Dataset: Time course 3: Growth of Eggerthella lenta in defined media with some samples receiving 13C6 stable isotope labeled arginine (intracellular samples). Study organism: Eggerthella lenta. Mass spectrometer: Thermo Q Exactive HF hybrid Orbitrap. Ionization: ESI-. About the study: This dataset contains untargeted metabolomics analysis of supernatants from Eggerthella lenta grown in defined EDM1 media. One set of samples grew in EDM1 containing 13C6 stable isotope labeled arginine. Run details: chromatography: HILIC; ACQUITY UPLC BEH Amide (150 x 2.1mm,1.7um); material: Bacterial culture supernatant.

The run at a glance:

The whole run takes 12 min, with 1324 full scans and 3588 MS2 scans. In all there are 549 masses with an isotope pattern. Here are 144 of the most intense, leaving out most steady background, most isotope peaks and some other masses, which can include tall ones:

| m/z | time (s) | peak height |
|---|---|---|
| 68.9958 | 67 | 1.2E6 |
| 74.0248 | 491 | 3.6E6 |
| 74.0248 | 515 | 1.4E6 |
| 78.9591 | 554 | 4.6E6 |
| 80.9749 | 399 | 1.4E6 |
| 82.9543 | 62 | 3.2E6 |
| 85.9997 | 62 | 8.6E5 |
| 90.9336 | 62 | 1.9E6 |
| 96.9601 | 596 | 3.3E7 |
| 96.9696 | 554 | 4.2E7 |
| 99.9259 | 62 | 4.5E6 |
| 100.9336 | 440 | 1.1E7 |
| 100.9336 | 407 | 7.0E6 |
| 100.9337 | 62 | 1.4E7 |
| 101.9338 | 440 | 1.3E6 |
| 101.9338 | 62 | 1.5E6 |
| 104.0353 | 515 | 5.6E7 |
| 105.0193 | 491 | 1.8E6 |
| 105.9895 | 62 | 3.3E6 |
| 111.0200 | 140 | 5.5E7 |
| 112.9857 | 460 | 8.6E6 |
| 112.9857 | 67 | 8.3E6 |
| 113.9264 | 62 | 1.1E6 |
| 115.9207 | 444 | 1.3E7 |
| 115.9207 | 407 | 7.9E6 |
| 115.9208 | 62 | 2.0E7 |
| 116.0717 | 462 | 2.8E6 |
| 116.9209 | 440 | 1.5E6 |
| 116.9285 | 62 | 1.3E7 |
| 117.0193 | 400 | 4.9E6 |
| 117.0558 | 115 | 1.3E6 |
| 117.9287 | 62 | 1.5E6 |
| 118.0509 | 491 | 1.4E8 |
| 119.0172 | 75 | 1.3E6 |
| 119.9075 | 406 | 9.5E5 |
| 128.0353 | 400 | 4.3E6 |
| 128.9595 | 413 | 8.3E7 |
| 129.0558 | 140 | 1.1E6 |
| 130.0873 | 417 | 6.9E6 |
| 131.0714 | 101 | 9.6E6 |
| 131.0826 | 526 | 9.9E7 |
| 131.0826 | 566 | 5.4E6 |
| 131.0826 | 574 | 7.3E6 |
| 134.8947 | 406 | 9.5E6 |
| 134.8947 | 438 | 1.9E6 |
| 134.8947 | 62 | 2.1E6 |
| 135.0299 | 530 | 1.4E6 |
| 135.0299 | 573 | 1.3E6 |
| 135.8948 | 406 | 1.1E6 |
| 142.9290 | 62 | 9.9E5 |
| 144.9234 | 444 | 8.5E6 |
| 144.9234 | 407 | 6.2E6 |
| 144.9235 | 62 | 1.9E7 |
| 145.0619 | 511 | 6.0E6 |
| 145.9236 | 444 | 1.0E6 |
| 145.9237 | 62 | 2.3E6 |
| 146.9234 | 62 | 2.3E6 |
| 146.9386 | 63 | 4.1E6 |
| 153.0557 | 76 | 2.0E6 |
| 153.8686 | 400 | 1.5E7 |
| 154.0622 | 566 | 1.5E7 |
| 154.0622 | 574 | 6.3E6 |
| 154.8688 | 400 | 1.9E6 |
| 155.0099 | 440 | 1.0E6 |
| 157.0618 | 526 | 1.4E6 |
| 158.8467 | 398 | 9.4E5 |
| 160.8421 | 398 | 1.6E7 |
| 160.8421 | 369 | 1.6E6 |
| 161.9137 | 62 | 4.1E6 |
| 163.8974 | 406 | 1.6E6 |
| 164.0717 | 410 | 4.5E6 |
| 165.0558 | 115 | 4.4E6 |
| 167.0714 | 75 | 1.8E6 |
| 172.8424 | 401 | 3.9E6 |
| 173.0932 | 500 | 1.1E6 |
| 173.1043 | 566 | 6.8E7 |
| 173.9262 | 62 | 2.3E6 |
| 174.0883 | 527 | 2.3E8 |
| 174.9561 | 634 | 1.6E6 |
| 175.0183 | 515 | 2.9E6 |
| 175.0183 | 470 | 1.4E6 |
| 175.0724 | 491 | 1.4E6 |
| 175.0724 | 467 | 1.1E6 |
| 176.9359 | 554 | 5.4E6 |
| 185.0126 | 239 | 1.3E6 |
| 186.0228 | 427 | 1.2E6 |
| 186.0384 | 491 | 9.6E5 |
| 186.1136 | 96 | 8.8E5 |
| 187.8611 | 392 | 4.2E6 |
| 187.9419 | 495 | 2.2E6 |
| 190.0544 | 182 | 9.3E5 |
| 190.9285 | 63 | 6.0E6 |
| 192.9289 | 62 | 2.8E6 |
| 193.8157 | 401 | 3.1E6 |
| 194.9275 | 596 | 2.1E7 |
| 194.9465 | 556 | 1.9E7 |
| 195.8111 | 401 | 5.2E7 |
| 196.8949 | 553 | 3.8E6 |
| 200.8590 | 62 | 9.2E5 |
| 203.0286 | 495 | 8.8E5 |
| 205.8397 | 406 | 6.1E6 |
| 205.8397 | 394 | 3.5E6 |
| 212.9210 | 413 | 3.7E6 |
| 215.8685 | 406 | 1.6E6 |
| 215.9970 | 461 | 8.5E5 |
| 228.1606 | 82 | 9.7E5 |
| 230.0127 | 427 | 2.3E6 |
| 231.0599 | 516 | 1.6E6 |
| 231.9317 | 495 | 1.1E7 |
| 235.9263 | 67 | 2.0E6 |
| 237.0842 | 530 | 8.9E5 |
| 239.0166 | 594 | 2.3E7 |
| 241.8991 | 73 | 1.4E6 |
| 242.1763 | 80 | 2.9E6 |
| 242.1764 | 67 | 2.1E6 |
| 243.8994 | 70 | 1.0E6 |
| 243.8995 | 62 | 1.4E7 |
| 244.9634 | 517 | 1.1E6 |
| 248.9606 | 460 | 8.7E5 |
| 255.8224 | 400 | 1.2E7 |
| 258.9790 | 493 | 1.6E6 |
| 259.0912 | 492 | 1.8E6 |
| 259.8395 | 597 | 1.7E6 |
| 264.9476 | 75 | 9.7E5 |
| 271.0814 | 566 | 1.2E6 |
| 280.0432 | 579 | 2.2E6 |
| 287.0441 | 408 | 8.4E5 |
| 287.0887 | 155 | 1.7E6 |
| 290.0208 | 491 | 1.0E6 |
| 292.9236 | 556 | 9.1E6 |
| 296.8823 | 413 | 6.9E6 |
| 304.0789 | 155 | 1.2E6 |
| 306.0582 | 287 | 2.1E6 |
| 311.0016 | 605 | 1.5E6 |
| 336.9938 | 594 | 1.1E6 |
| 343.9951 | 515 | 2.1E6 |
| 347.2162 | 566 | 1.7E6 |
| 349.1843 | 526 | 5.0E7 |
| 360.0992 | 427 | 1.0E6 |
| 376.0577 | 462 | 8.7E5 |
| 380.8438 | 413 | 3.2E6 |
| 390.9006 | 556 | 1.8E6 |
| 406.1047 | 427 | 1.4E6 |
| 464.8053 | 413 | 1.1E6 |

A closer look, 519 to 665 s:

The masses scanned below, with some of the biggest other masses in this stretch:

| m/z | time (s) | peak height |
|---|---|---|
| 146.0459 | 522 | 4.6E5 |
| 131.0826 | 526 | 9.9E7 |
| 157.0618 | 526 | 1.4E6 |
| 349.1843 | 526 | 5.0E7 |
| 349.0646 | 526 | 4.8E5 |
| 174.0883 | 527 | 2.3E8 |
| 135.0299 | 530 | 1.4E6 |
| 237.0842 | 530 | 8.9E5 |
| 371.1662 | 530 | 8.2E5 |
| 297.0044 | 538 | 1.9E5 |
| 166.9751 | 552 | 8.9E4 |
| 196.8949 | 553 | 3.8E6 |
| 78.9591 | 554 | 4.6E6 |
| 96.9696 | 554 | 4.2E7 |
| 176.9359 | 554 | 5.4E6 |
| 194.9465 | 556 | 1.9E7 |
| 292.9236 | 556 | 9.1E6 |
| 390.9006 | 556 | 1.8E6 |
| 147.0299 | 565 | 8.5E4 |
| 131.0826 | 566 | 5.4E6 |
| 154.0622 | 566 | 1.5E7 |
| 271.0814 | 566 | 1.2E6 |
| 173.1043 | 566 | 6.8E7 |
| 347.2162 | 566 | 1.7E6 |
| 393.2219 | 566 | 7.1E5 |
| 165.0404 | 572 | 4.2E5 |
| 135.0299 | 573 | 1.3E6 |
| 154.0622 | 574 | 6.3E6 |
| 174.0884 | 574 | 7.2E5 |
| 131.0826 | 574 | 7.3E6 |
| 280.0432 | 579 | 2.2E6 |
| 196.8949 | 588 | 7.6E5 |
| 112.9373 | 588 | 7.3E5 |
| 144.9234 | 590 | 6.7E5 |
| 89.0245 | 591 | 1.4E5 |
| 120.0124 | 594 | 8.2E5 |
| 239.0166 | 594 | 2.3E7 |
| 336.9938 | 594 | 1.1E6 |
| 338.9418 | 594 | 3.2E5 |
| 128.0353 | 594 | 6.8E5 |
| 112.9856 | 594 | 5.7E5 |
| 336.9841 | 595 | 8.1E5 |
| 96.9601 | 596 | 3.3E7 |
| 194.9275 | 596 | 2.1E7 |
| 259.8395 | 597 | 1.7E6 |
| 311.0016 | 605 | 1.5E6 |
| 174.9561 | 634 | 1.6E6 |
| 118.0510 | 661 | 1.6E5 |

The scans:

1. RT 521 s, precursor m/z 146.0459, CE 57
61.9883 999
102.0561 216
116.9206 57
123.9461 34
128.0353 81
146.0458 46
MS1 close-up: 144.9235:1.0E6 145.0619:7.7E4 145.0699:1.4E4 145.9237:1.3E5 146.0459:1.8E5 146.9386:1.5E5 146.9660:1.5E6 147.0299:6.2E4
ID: Ion formula C5H8NO4-; adduct and structure open.
Peak assignments:
102.0561 = C4H8NO2- (loss of CO2)
128.0353 = C5H6NO3- (loss of H2O)
146.0458 = precursor

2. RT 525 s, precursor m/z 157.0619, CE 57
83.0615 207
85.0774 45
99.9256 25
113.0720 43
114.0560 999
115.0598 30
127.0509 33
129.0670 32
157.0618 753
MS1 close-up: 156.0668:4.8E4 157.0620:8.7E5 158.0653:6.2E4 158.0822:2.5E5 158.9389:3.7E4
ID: Likely formula C6H10N2O3 ([M-H]-, ion C6H9N2O3-).
Structure candidates for C6H10N2O3 [M-H]-, most likely first:
2-oxo-1,3-diazepane-4-carboxylic acid, O=C1NCCCC(C(=O)O)N1 18%
1-formamidopyrrolidine-2-carboxylic acid, O=CNN1CCCC1C(=O)O (in silico) 9%
5-amino-2-isocyanatopentanoic acid, NCCCC(N=C=O)C(=O)O 6%
none of these 67%
Peak assignments:
83.0615 = C4H7N2- (loss of C2H2O3)
85.0774 = C4H9N2- (loss of C2O3)
113.0720 = C5H9N2O- (loss of CO2)
114.0560 = C5H8NO2- (loss of HNCO)
157.0618 = precursor

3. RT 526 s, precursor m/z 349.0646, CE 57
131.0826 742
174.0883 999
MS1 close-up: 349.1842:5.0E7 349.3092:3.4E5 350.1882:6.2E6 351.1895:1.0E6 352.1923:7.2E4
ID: No confident match or formula. The spectrum may be mixed.

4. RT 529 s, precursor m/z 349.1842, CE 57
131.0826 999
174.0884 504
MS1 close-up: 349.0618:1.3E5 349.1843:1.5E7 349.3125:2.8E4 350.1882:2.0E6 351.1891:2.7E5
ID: Ion formula C12H25N6O6-; adduct and structure open.
Peak assignments:
131.0826 = C5H11N2O2-
174.0884 = C6H12N3O3-

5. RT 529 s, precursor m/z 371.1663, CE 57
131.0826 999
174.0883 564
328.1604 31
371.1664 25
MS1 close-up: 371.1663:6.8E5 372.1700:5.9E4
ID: Ion formula C12H24N6NaO6-; adduct and structure open. This ion alone may not settle the call.
Peak assignments:
131.0826 = C5H11N2O2-
174.0883 = C6H12N3O3-
371.1664 = precursor

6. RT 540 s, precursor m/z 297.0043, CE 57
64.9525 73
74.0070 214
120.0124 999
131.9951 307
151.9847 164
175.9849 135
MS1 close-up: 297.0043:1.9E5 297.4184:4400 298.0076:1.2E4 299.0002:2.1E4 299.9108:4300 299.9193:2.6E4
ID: Best ion formula, uncertain: C8H13N2O4S3-.
Structure candidates for C8H14N2O4S3 [M-H]-, most likely first:
NC(CSSCC1NC(C(=O)O)CS1)C(=O)O 20%
CC(=O)NC(CSSCC(N)C(=O)O)C(=O)S 6%
CC(=S)C(SSCC(N)C(=O)O)C(N)C(=O)O 3%
none of these 71%
Peak assignments:
64.9525 = HS2-
74.0070 = C2H4NS-
120.0124 = C3H6NO2S-
131.9951 = C4H6NS2-
151.9847 = C3H6NO2S2-
175.9849 = C5H6NO2S2-

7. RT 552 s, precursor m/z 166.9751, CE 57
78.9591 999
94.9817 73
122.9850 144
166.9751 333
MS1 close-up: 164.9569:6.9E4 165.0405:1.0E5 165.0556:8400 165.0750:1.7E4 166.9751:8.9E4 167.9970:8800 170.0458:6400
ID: Likely formula C3H5O6P ([M-H]-, ion C3H4O6P-).
Structure candidates for C3H5O6P [M-H]-, most likely first:
Phosphoenolpyruvate, C=C(OP(=O)(O)O)C(=O)O 29%
phosphono 2-oxopropanoate, CC(=O)C(=O)OP(=O)(O)O 4%
none of these 67%
Peak assignments:
78.9591 = O3P- (loss of C3H4O3)
122.9850 = C2H4O4P- (loss of CO2)
166.9751 = precursor

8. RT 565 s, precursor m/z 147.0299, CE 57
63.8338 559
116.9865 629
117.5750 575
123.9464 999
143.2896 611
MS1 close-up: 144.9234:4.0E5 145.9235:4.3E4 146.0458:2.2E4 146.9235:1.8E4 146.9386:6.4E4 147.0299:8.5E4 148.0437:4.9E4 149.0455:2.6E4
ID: Best ion formula, uncertain: C5H7O5-. This scan alone may not settle the call. Much of the strong signal is not assigned to this ion.

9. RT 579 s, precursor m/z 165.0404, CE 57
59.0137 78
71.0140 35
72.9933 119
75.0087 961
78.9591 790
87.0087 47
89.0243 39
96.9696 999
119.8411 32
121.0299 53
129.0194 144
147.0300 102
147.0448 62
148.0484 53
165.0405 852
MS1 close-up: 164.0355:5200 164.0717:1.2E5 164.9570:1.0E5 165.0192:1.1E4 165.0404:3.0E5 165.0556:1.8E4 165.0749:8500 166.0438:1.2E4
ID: Precursor loses H2O to 147.0300, 2 H2O to 129.0194.

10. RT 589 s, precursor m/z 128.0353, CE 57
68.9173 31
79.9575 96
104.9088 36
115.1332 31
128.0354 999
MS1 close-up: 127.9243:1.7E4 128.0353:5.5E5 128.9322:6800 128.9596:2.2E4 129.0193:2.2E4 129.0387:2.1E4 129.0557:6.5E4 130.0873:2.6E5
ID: Best ion formula, uncertain: C5H6NO3-.

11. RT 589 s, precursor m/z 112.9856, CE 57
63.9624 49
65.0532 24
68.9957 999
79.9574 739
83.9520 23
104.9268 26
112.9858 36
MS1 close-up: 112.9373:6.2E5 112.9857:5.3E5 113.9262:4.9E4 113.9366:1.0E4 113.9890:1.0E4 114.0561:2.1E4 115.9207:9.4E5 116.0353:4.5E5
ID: [M-H]- of C2HF3O2; best candidate, uncertain: Trifluoroacetic acid, O=C(O)C(F)(F)F. Likely class: Carboxylic acids and derivatives. The spectrum may be mixed.
Structure candidates for C2HF3O2 [M-H]-, most likely first:
Trifluoroacetic acid, O=C(O)C(F)(F)F 53%
2,2-difluoro-2-hydroxyacetyl fluoride, O=C(F)C(O)(F)F 6%
3,3,4-trifluorodioxetane, FC1OOC1(F)F 3%
none of these 38%
Peak assignments:
68.9957 = CF3- (loss of CO2)
112.9858 = precursor

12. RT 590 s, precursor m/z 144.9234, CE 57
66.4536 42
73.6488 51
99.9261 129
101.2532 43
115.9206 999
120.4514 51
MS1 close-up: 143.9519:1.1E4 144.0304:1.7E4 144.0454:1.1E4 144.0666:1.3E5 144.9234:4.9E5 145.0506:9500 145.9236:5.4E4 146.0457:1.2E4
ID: Likely inorganic or metal-containing ion.

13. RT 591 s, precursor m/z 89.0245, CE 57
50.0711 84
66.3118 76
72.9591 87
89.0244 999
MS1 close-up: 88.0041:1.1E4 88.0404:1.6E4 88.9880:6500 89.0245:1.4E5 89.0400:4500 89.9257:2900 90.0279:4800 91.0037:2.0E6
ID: Ion formula C3H5O3-; adduct and structure open. This scan alone may not settle the call.

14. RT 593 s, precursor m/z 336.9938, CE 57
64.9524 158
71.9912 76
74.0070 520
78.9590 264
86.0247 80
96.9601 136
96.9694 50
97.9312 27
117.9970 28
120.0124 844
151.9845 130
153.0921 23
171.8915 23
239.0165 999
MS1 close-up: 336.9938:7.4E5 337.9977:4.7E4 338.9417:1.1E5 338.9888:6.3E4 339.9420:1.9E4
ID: Precursor loses H3PO4 to 239.0165. Formula candidates: C8H11N4O5P2S-, score 0.22.

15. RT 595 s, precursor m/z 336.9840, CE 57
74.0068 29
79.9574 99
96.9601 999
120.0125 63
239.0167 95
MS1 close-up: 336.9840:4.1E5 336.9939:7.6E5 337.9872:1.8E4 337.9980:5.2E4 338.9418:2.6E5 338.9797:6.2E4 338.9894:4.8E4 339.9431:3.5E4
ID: Likely inorganic or metal-containing ion. The spectrum may be mixed.

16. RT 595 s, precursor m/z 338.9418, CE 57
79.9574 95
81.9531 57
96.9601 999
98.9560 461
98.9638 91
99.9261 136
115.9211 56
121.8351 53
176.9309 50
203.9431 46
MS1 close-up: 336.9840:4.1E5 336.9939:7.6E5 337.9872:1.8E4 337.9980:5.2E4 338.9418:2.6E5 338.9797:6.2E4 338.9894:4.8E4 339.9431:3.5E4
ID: Likely inorganic or metal-containing ion.

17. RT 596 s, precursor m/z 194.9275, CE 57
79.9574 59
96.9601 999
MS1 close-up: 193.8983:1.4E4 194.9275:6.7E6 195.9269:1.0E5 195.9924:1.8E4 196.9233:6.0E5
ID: Likely inorganic or metal-containing ion. This scan alone may not settle the call.

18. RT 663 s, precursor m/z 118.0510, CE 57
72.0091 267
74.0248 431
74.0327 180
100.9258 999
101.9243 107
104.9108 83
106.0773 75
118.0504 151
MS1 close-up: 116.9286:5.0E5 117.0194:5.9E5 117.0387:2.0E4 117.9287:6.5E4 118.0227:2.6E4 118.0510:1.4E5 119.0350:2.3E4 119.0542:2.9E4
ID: Precursor loses C2H6O to 72.0091.

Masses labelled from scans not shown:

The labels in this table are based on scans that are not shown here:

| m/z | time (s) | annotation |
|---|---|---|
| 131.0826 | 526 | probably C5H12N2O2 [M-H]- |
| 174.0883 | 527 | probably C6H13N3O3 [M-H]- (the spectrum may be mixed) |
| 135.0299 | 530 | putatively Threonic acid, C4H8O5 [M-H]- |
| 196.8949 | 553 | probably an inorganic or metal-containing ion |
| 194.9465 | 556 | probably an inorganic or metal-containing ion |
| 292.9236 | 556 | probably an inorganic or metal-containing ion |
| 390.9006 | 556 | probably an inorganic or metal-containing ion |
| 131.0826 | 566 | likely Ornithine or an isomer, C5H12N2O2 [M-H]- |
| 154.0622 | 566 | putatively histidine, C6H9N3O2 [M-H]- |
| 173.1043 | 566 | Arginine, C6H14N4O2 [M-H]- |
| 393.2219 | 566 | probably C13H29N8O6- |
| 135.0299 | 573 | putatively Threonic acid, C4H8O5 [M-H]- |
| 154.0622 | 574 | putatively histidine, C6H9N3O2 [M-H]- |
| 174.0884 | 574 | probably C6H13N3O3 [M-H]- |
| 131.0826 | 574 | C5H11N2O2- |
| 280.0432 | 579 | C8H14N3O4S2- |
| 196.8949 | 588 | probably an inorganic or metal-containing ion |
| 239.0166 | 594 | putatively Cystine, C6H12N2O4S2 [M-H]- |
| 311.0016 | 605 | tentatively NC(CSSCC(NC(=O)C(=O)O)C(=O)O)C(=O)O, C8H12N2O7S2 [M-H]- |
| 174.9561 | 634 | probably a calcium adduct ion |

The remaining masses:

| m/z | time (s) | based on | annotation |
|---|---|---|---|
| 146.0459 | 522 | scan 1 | C5H8NO4- |
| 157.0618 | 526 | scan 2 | probably C6H10N2O3 [M-H]- |
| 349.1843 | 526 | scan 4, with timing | probably [2M-H]- of the molecule that gives 174.0883 (C6H13N3O3) |
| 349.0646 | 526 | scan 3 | not assigned |
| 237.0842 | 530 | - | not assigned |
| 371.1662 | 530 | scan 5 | probably C12H24N6NaO6- |
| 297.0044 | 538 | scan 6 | tentatively C8H13N2O4S3- |
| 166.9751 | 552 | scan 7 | probably C3H5O6P [M-H]- |
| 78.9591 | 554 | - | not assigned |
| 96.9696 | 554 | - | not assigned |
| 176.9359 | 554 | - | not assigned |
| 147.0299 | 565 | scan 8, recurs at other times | tentatively C5H7O5- (the spectrum may be mixed) (perhaps background, or a peak's tail) |
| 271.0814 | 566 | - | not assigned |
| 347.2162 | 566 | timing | probably [2M-H]- of the molecule that gives 173.1043 (Arginine) |
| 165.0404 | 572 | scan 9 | not assigned |
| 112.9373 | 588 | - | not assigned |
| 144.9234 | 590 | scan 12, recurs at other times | probably an inorganic or metal-containing ion (perhaps background, or a peak's tail) |
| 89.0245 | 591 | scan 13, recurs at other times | probably C3H5O3- (perhaps background, or a peak's tail) |
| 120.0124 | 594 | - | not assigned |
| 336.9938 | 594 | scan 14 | not assigned |
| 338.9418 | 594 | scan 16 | probably an inorganic or metal-containing ion |
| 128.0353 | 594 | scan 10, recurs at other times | tentatively C5H6NO3- (perhaps background, or a peak's tail) |
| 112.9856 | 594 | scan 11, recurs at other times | tentatively Trifluoroacetic acid, C2HF3O2 [M-H]- (the spectrum may be mixed), usually a lab contaminant (perhaps background, or a peak's tail) |
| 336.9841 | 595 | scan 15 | probably an inorganic or metal-containing ion |
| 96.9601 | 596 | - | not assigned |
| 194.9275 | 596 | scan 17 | probably an inorganic or metal-containing ion |
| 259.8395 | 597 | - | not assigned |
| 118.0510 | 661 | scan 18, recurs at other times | not assigned (perhaps background, or a peak's tail) |

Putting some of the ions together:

- At 527 s, 2 masses probably come from one molecule, C6H13N3O3: 174.0883 [M-H]- and 349.1843 [2M-H]-.
- At 566 s, 2 masses probably come from one molecule, Arginine (C6H14N4O2): 173.1043 [M-H]- and 347.2162 [2M-H]-.